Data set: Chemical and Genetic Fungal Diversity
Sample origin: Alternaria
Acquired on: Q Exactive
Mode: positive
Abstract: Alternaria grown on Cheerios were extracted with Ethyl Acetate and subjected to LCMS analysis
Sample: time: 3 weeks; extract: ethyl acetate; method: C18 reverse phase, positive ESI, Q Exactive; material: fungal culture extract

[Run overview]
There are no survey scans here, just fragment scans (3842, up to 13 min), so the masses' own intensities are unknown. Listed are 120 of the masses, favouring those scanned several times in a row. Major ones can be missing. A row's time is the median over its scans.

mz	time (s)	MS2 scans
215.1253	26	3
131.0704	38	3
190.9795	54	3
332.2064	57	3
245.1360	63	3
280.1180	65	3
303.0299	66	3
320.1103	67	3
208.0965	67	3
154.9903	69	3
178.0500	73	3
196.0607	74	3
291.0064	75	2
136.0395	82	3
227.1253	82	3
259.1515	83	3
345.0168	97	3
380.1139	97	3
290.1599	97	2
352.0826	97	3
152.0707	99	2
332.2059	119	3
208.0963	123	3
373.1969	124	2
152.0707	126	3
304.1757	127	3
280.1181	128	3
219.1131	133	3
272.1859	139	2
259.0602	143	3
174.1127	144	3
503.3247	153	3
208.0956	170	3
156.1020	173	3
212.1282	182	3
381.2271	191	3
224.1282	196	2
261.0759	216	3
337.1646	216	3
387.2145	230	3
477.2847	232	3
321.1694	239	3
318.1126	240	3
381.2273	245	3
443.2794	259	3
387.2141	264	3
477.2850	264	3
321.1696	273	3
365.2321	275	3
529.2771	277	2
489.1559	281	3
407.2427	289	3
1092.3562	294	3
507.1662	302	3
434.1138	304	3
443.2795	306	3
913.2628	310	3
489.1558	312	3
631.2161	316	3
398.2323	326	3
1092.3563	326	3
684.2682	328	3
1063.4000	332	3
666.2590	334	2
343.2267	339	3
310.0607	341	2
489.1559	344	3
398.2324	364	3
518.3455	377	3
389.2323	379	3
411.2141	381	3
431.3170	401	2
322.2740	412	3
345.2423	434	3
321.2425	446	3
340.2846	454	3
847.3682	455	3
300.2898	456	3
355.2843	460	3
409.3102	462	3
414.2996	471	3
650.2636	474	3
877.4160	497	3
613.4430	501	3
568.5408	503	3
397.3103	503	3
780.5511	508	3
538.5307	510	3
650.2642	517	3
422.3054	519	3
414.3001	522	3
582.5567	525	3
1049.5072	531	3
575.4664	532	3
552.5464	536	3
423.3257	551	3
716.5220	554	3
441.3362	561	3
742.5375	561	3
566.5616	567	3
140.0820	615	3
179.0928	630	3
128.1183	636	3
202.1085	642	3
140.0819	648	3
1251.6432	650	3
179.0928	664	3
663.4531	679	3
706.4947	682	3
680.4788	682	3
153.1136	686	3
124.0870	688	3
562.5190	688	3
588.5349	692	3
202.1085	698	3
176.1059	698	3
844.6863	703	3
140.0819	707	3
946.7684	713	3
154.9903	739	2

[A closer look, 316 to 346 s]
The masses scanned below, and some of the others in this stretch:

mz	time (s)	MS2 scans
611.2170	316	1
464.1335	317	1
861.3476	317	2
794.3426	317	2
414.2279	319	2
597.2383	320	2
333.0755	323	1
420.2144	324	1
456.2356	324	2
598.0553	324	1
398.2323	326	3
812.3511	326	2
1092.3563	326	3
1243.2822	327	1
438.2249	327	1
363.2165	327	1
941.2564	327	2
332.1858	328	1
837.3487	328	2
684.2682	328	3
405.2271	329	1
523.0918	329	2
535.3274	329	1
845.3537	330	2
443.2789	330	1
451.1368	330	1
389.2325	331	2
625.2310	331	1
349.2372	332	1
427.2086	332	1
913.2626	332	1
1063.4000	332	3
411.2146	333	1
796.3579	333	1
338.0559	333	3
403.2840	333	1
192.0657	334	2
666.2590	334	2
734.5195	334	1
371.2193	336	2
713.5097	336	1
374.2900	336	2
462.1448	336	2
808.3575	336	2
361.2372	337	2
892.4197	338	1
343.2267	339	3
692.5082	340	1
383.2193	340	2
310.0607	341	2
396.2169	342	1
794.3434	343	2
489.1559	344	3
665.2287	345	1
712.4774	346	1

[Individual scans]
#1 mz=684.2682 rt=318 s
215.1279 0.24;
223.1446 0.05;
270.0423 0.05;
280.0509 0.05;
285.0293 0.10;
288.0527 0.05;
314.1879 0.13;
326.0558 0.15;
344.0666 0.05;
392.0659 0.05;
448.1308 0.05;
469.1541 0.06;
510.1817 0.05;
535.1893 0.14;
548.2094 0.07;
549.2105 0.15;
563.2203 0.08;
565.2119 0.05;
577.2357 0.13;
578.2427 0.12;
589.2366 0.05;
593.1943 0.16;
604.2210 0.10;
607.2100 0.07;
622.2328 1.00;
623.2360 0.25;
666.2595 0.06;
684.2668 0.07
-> Ranked ion formulas (unconfirmed): C39H39N3NaO7+, score 0.16. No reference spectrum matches.

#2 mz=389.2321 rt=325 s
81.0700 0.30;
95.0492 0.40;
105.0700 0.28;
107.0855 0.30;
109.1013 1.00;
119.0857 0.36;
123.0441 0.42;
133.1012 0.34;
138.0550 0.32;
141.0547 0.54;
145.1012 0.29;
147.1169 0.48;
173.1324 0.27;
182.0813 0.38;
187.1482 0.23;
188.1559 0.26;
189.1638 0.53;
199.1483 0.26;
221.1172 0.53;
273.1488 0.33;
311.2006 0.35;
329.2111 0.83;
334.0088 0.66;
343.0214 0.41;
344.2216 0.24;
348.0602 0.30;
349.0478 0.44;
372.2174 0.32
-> C23H33O5+; most likely C23H32O5 as [M+H]+. No structure assigned. Estimated probability 0.79. Class: Prenol lipids.
Peak assignments: 329.2111: C21H29O3+; 311.2006: C21H27O2+; 273.1488: C17H21O3+; 221.1172: C13H17O3+; 199.1483: C15H19+; 189.1638: C14H21+; 188.1559: C14H20+•; 187.1482: C14H19+; 173.1324: C13H17+; 147.1169: C11H15+; 145.1012: C11H13+; 141.0547: C7H9O3+; 133.1012: C10H13+; 123.0441: C7H7O2+; 119.0857: C9H11+; 109.1013: C8H13+; 107.0855: C8H11+; 105.0700: C8H9+; 95.0492: C6H7O+; 81.0700: C6H9+

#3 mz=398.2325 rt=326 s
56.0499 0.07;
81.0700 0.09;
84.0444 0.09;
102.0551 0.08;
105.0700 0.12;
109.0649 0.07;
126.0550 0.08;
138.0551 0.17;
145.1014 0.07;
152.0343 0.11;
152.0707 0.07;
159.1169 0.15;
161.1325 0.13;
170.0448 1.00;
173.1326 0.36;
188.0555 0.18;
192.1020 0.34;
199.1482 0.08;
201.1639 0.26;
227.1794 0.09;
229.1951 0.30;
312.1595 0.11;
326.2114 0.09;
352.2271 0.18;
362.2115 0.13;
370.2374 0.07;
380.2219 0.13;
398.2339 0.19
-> Ion formula C24H32NO4+; adduct and structure open. Estimated probability 1.00.
Peak assignments: 398.2339: precursor; 380.2219: C24H30NO3+; 370.2374: C23H32NO3+; 362.2115: C24H28NO2+; 352.2271: C23H30NO2+; 326.2114: C21H28NO2+; 312.1595: C19H22NO3+; 229.1951: C17H25+; 227.1794: C17H23+; 201.1639: C15H21+; 199.1482: C15H19+; 192.1020: C11H14NO2+; 173.1326: C13H17+; 170.0448: C7H8NO4+; 161.1325: C12H17+; 159.1169: C12H15+; 152.0707: C8H10NO2+; 152.0343: C7H6NO3+; 145.1014: C11H13+; 138.0551: C7H8NO2+; 126.0550: C6H8NO2+; 109.0649: C7H9O+; 105.0700: C8H9+; 102.0551: C4H8NO2+; 84.0444: C4H6NO+; 81.0700: C6H9+; 56.0499: C3H6N+

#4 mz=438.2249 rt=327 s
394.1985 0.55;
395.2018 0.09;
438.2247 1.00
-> C24H33NNaO5+; most likely C24H33NO5 as [M+Na]+. No structure assigned. Estimated probability 0.96.
Peak assignments: 438.2247: precursor; 394.1985: C22H29NNaO4+

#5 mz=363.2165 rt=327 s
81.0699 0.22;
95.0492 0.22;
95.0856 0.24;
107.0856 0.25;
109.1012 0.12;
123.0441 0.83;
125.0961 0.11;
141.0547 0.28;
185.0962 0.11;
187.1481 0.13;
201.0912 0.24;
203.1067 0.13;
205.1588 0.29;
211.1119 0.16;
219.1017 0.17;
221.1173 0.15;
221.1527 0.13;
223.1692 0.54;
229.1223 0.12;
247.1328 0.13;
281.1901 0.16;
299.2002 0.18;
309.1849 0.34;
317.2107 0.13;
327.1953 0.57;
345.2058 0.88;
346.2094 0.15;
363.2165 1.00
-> C21H31O5+; most likely C21H30O5 as [M+H]+. No structure assigned. Estimated probability 0.97. Class: Prenol lipids.
Chance of each structure for C21H30O5 [M+H]+: Tricycloalternarene K, CC(CCCC(C)C1=CCC2(C)OC3=C(CC12)C(=O)CCC3O)C(=O)O 0.08; CC(CCCC(C)C1=CCC2(C)OC3=C(CC12)C(=O)C(O)CC3)C(=O)O 0.04; CC(C=O)=CCCC(C)C1=CCC(C)(O)C1CC1=C(O)CCC(O)C1=O 0.03; other 0.85
Peak assignments: 363.2165: precursor; 345.2058: C21H29O4+; 327.1953: C21H27O3+; 317.2107: C20H29O3+; 309.1849: C21H25O2+; 299.2002: C20H27O2+; 281.1901: C20H25O+; 247.1328: C15H19O3+; 229.1223: C15H17O2+; 223.1692: C14H23O2+; 221.1173: C13H17O3+; 219.1017: C13H15O3+; 205.1588: C14H21O+; 203.1067: C13H15O2+; 201.0912: C13H13O2+; 187.1481: C14H19+; 185.0962: C13H13O+; 141.0547: C7H9O3+; 125.0961: C8H13O+; 123.0441: C7H7O2+; 109.1012: C8H13+; 107.0856: C8H11+; 95.0856: C7H11+; 95.0492: C6H7O+; 81.0699: C6H9+

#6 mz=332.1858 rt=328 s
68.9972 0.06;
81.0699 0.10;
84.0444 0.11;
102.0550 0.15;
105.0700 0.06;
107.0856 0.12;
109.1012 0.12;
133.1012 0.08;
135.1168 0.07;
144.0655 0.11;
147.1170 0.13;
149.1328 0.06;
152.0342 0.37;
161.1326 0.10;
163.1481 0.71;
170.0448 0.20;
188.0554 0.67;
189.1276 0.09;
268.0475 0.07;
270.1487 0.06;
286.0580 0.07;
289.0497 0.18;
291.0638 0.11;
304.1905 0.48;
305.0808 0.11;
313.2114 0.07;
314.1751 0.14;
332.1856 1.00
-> Ion formula C19H26NO4+; adduct and structure open. Estimated probability 1.00.
Peak assignments: 332.1856: precursor; 314.1751: C19H24NO3+; 304.1905: C18H26NO3+; 270.1487: C17H20NO2+; 189.1276: C13H17O+; 170.0448: C7H8NO4+; 163.1481: C12H19+; 161.1326: C12H17+; 152.0342: C7H6NO3+; 149.1328: C11H17+; 147.1170: C11H15+; 144.0655: C6H10NO3+; 135.1168: C10H15+; 133.1012: C10H13+; 109.1012: C8H13+; 107.0856: C8H11+; 105.0700: C8H9+; 102.0550: C4H8NO2+; 84.0444: C4H6NO+; 81.0699: C6H9+; 68.9972: C3HO2+

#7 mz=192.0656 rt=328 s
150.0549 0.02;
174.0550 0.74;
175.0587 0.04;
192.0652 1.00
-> Ion formula C10H10NO3+; adduct and structure open. Estimated probability 1.00.
Peak assignments: 192.0652: precursor; 174.0550: C10H8NO2+

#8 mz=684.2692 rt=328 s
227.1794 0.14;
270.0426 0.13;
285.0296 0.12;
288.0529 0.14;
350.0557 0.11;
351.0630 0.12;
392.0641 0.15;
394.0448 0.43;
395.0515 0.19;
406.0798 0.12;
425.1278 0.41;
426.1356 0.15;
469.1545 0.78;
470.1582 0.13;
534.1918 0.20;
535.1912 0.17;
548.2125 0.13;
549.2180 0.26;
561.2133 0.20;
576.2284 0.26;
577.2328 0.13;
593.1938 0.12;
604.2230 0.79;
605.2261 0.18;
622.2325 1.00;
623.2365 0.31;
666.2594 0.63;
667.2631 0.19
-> Level 4: C33H39FN5O10+.
Peak assignments: 666.2594: C33H37FN5O9+; 593.1938: C31H30FN2O9+; 576.2284: C26H34N5O10+; 549.2180: C25H33N4O10+; 548.2125: C28H30N5O7+; 534.1918: C30H29FNO7+; 469.1545: C25H24FNO7+•; 426.1356: C23H21FNO6+; 425.1278: C23H20FNO6+•; 394.0448: C16H11FN2O9+•; 351.0630: C15H12FN2O7+; 288.0529: C12H7FN5O3+; 227.1794: C17H23+

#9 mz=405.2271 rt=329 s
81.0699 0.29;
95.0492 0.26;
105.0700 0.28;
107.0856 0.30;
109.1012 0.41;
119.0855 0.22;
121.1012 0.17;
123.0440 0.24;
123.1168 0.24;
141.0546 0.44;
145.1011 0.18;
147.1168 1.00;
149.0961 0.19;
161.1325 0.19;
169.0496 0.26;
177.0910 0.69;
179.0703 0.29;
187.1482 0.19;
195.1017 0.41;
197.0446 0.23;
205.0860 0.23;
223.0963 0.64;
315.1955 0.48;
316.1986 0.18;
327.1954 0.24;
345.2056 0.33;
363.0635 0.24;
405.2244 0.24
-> Ion formula C23H33O6+; adduct and structure open. Estimated probability 1.00.
Peak assignments: 405.2244: precursor; 345.2056: C21H29O4+; 327.1954: C21H27O3+; 315.1955: C20H27O3+; 223.0963: C12H15O4+; 205.0860: C12H13O3+; 197.0446: C9H9O5+; 195.1017: C11H15O3+; 187.1482: C14H19+; 179.0703: C10H11O3+; 177.0910: C11H13O2+; 169.0496: C8H9O4+; 161.1325: C12H17+; 149.0961: C10H13O+; 147.1168: C11H15+; 145.1011: C11H13+; 141.0546: C7H9O3+; 123.1168: C9H15+; 123.0440: C7H7O2+; 121.1012: C9H13+; 119.0855: C9H11+; 109.1012: C8H13+; 107.0856: C8H11+; 105.0700: C8H9+; 95.0492: C6H7O+; 81.0699: C6H9+

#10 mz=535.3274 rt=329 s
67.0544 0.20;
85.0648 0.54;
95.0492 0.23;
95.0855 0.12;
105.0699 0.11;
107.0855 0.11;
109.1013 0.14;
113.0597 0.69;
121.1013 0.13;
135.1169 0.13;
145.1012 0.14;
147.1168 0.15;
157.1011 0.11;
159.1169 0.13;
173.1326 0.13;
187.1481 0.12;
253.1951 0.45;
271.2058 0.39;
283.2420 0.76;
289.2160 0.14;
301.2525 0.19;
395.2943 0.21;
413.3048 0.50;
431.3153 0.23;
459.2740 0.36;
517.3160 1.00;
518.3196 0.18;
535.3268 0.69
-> C30H47O8+; most likely C30H46O8 as [M+H]+. No structure assigned. Estimated probability 0.94. Class: Steroids and steroid derivatives.
Peak assignments: 535.3268: precursor; 517.3160: C30H45O7+; 459.2740: C27H39O6+; 431.3153: C27H43O4+; 413.3048: C27H41O3+; 395.2943: C27H39O2+; 301.2525: C21H33O+; 289.2160: C19H29O2+; 283.2420: C21H31+; 271.2058: C19H27O+; 253.1951: C19H25+; 187.1481: C14H19+; 173.1326: C13H17+; 159.1169: C12H15+; 157.1011: C12H13+; 147.1168: C11H15+; 145.1012: C11H13+; 135.1169: C10H15+; 121.1013: C9H13+; 113.0597: C6H9O2+; 109.1013: C8H13+; 107.0855: C8H11+; 105.0699: C8H9+; 95.0855: C7H11+; 95.0492: C6H7O+; 85.0648: C5H9O+; 67.0544: C5H7+

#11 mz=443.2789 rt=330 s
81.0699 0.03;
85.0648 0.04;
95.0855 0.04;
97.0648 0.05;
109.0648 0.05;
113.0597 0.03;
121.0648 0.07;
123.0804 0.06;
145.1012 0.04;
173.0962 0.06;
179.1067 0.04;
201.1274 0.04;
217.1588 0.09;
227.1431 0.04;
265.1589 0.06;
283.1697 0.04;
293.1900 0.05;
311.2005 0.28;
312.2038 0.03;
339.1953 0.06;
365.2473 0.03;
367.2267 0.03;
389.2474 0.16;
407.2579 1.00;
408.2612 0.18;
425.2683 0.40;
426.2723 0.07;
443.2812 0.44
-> Ion formula C27H39O5+; adduct and structure open. Estimated probability 1.00.
Peak assignments: 443.2812: precursor; 425.2683: C27H37O4+; 407.2579: C27H35O3+; 389.2474: C27H33O2+; 339.1953: C22H27O3+; 311.2005: C21H27O2+; 293.1900: C21H25O+; 283.1697: C19H23O2+; 265.1589: C19H21O+; 227.1431: C16H19O+; 217.1588: C15H21O+; 179.1067: C11H15O2+; 173.0962: C12H13O+; 123.0804: C8H11O+; 121.0648: C8H9O+; 109.0648: C7H9O+; 97.0648: C6H9O+; 85.0648: C5H9O+

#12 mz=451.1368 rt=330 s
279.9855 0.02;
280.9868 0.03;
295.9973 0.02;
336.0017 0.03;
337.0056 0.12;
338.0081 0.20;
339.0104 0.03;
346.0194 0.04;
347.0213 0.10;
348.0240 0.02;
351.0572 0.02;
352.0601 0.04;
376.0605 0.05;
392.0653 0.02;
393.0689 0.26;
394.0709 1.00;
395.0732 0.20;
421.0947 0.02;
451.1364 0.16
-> Ion formula probably C23H24NaO8+. This ion alone may not settle the call. Much of the strong signal is not assigned to this ion.

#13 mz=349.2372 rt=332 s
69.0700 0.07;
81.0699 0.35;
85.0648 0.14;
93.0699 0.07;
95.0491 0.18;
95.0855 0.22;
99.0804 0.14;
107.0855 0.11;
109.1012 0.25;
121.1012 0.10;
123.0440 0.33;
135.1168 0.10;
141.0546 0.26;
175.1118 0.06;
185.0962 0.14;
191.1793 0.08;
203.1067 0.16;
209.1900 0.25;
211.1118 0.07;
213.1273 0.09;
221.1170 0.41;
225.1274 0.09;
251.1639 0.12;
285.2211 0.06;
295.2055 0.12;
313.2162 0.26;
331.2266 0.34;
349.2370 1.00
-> Ion formula C21H33O4+; adduct and structure open. Estimated probability 1.00. Class: Prenol lipids.
Peak assignments: 349.2370: precursor; 331.2266: C21H31O3+; 313.2162: C21H29O2+; 295.2055: C21H27O+; 285.2211: C20H29O+; 251.1639: C15H23O3+; 221.1170: C13H17O3+; 209.1900: C14H25O+; 203.1067: C13H15O2+; 191.1793: C14H23+; 185.0962: C13H13O+; 175.1118: C12H15O+; 141.0546: C7H9O3+; 135.1168: C10H15+; 123.0440: C7H7O2+; 121.1012: C9H13+; 109.1012: C8H13+; 107.0855: C8H11+; 99.0804: C6H11O+; 95.0855: C7H11+; 95.0491: C6H7O+; 93.0699: C7H9+; 85.0648: C5H9O+; 81.0699: C6H9+; 69.0700: C5H9+

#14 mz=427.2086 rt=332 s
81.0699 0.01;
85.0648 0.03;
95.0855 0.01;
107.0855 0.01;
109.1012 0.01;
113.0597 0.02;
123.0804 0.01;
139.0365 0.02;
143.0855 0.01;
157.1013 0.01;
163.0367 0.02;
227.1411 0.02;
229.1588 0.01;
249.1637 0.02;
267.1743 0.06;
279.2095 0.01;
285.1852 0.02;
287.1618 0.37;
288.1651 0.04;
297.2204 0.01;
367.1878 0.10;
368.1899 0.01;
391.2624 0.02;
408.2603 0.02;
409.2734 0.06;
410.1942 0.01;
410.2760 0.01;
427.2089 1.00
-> C23H32NaO6+; most likely C23H32O6 as [M+Na]+. No structure assigned. Estimated probability 0.93.
Peak assignments: 427.2089: precursor; 367.1878: C21H28NaO4+; 287.1618: C16H24NaO3+; 285.1852: C19H25O2+; 267.1743: C19H23O+; 249.1637: C19H21+; 227.1411: C14H20NaO+; 163.0367: C7H8NaO3+; 139.0365: C5H8NaO3+; 113.0597: C6H9O2+; 85.0648: C5H9O+

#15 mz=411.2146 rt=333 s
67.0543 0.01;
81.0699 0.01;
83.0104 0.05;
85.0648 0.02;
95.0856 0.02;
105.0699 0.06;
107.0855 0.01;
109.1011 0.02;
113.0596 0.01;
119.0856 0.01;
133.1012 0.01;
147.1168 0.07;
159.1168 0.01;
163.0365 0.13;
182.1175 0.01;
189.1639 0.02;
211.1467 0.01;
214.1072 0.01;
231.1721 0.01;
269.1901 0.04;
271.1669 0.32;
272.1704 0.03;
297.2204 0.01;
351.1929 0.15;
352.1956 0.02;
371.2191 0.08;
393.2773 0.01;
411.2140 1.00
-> Elutes with scan 2, and the two masses fit one molecule, C23H32O5, as [M+H]+ there and [M+Na]+ here. The ion is then C23H32NaO5+.
Peak assignments: 411.2140: precursor; 351.1929: C21H28NaO3+; 271.1669: C16H24NaO2+; 269.1901: C19H25O+; 231.1721: C14H24NaO+; 189.1639: C14H21+; 163.0365: C7H8NaO3+; 147.1168: C11H15+; 119.0856: C9H11+; 113.0596: C6H9O2+; 109.1011: C8H13+; 105.0699: C8H9+; 95.0856: C7H11+; 85.0648: C5H9O+; 83.0104: C2H4NaO2+; 81.0699: C6H9+

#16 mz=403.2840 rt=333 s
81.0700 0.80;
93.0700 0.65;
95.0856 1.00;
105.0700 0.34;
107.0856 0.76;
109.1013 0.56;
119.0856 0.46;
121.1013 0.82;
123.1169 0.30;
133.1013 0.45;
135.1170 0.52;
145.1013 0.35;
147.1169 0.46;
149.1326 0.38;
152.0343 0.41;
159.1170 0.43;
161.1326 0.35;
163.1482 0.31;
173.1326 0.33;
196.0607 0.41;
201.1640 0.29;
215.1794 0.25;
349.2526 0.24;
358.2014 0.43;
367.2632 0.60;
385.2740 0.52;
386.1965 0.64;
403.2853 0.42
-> Ion formula C25H39O4+; adduct and structure open. Estimated probability 1.00.
Peak assignments: 403.2853: precursor; 385.2740: C25H37O3+; 367.2632: C25H35O2+; 349.2526: C25H33O+; 215.1794: C16H23+; 201.1640: C15H21+; 173.1326: C13H17+; 163.1482: C12H19+; 161.1326: C12H17+; 159.1170: C12H15+; 149.1326: C11H17+; 147.1169: C11H15+; 145.1013: C11H13+; 135.1170: C10H15+; 133.1013: C10H13+; 123.1169: C9H15+; 121.1013: C9H13+; 119.0856: C9H11+; 109.1013: C8H13+; 107.0856: C8H11+; 105.0700: C8H9+; 95.0856: C7H11+; 93.0700: C7H9+; 81.0700: C6H9+

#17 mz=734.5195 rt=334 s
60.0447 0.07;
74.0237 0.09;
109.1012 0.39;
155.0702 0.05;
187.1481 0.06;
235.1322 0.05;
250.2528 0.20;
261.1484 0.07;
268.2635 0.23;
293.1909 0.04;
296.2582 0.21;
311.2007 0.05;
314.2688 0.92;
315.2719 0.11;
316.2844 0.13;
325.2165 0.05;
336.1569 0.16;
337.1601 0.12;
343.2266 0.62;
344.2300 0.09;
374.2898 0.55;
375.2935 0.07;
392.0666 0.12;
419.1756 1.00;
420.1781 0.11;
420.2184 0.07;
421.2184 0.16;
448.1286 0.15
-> Fragments with one fitting formula: 155.0702 C8H11O3+, 109.1012 C8H13+, 74.0237 C2H4NO2+, 60.0447 C2H6NO+. Formula: undetermined. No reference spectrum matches.

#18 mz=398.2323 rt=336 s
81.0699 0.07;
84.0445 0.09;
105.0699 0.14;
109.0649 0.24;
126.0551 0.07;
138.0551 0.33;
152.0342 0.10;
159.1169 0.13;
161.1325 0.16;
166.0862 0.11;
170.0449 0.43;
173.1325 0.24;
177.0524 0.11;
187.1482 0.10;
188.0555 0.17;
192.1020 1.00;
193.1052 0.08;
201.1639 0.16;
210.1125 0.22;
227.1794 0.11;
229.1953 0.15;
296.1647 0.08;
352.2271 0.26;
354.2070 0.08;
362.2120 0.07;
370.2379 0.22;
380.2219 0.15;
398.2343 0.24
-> Ion formula C24H32NO4+; adduct and structure open. Estimated probability 0.95.
Peak assignments: 398.2343: precursor; 380.2219: C24H30NO3+; 370.2379: C23H32NO3+; 362.2120: C24H28NO2+; 354.2070: C22H28NO3+; 352.2271: C23H30NO2+; 296.1647: C19H22NO2+; 229.1953: C17H25+; 227.1794: C17H23+; 210.1125: C11H16NO3+; 201.1639: C15H21+; 192.1020: C11H14NO2+; 187.1482: C14H19+; 173.1325: C13H17+; 170.0449: C7H8NO4+; 166.0862: C9H12NO2+; 161.1325: C12H17+; 159.1169: C12H15+; 152.0342: C7H6NO3+; 138.0551: C7H8NO2+; 126.0551: C6H8NO2+; 109.0649: C7H9O+; 105.0699: C8H9+; 84.0445: C4H6NO+; 81.0699: C6H9+

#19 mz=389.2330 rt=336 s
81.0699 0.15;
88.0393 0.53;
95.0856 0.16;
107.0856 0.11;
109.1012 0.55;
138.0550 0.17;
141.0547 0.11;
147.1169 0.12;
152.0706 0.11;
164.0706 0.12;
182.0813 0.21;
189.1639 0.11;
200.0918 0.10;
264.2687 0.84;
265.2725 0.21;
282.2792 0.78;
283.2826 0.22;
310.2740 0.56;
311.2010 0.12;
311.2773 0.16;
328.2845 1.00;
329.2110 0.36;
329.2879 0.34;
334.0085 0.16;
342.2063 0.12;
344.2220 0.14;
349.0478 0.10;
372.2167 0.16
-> Ion formula probably C23H33O5+. This scan alone may not settle the call. Much of the strong signal is not assigned to this ion.

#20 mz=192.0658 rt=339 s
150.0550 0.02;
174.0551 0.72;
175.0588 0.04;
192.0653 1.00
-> Ion formula C10H10NO3+; adduct and structure open. Estimated probability 1.00.
Peak assignments: 192.0653: precursor; 174.0551: C10H8NO2+

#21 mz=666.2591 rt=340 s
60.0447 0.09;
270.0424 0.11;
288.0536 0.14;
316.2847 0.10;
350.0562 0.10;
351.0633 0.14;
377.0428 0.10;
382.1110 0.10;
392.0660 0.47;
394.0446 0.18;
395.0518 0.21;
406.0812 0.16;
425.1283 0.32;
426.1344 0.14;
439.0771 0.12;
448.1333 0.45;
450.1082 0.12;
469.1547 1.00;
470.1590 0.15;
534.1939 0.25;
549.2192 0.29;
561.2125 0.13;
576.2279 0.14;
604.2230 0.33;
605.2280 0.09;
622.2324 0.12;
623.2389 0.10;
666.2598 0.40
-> Fragments with one fitting formula: 60.0447 C2H6NO+. Formula: undetermined. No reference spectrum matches.

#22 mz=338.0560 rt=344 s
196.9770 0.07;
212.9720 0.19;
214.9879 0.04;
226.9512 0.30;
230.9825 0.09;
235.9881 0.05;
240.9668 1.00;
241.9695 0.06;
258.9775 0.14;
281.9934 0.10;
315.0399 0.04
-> Likely inorganic or metal-containing ion. Estimated probability 0.80.

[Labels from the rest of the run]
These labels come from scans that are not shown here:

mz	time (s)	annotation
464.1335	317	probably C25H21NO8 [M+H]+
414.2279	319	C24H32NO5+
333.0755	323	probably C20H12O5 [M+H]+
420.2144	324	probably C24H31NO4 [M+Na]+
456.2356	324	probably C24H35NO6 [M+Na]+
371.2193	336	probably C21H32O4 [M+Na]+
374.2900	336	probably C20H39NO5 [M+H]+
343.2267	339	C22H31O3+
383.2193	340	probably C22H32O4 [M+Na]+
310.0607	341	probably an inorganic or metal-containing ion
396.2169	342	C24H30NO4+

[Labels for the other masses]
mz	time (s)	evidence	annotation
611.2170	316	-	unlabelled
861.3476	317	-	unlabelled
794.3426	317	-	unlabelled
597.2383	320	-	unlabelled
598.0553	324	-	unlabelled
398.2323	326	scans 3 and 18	C24H32NO4+
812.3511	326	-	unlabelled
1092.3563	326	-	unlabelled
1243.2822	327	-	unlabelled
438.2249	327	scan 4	probably C24H33NO5 [M+Na]+
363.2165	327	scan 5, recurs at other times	probably C21H30O5 [M+H]+ (perhaps background, or a peak's tail)
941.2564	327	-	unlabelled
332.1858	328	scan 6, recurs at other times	C19H26NO4+ (perhaps background, or a peak's tail)
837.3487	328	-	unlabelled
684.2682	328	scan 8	C33H39FN5O10+
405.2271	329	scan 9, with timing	probably [M+H]+ of the molecule that gives 427.2086 (C23H32O6)
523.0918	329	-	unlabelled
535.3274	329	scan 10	probably C30H46O8 [M+H]+
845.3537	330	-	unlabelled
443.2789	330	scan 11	C27H39O5+
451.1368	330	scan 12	tentatively C23H24NaO8+ (the spectrum may be mixed)
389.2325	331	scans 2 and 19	probably C23H32O5 [M+H]+
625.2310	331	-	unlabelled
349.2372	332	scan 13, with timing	probably [M+H]+ of the molecule that gives 371.2193 (C21H32O4)
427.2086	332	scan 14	probably C23H32O6 [M+Na]+
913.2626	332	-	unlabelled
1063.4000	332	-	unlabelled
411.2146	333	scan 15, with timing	probably [M+Na]+ of the molecule that gives 389.2325 (C23H32O5)
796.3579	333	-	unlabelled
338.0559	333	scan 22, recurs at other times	probably an inorganic or metal-containing ion (perhaps background, or a peak's tail)
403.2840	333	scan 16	C25H39O4+
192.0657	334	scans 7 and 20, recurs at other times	C10H10NO3+ (perhaps background, or a peak's tail)
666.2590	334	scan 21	unlabelled
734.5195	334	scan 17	unlabelled
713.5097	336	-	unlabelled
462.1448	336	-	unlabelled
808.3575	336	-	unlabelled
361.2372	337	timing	probably [M+H]+ of the molecule that gives 383.2193 (C22H32O4)
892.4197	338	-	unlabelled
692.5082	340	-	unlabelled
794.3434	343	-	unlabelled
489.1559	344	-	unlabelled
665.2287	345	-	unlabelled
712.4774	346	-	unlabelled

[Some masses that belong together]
- At 331 s, 2 masses probably come from one molecule, C23H32O5: 389.2325 [M+H]+ and 411.2146 [M+Na]+.
- At 332 s, 2 masses probably come from one molecule, C23H32O6: 427.2086 [M+Na]+ and 405.2271 [M+H]+.
- At 336 s, 2 masses probably come from one molecule, C21H32O4: 371.2193 [M+Na]+ and 349.2372 [M+H]+.
- At 340 s, 2 masses probably come from one molecule, C22H32O4: 383.2193 [M+Na]+ and 361.2372 [M+H]+.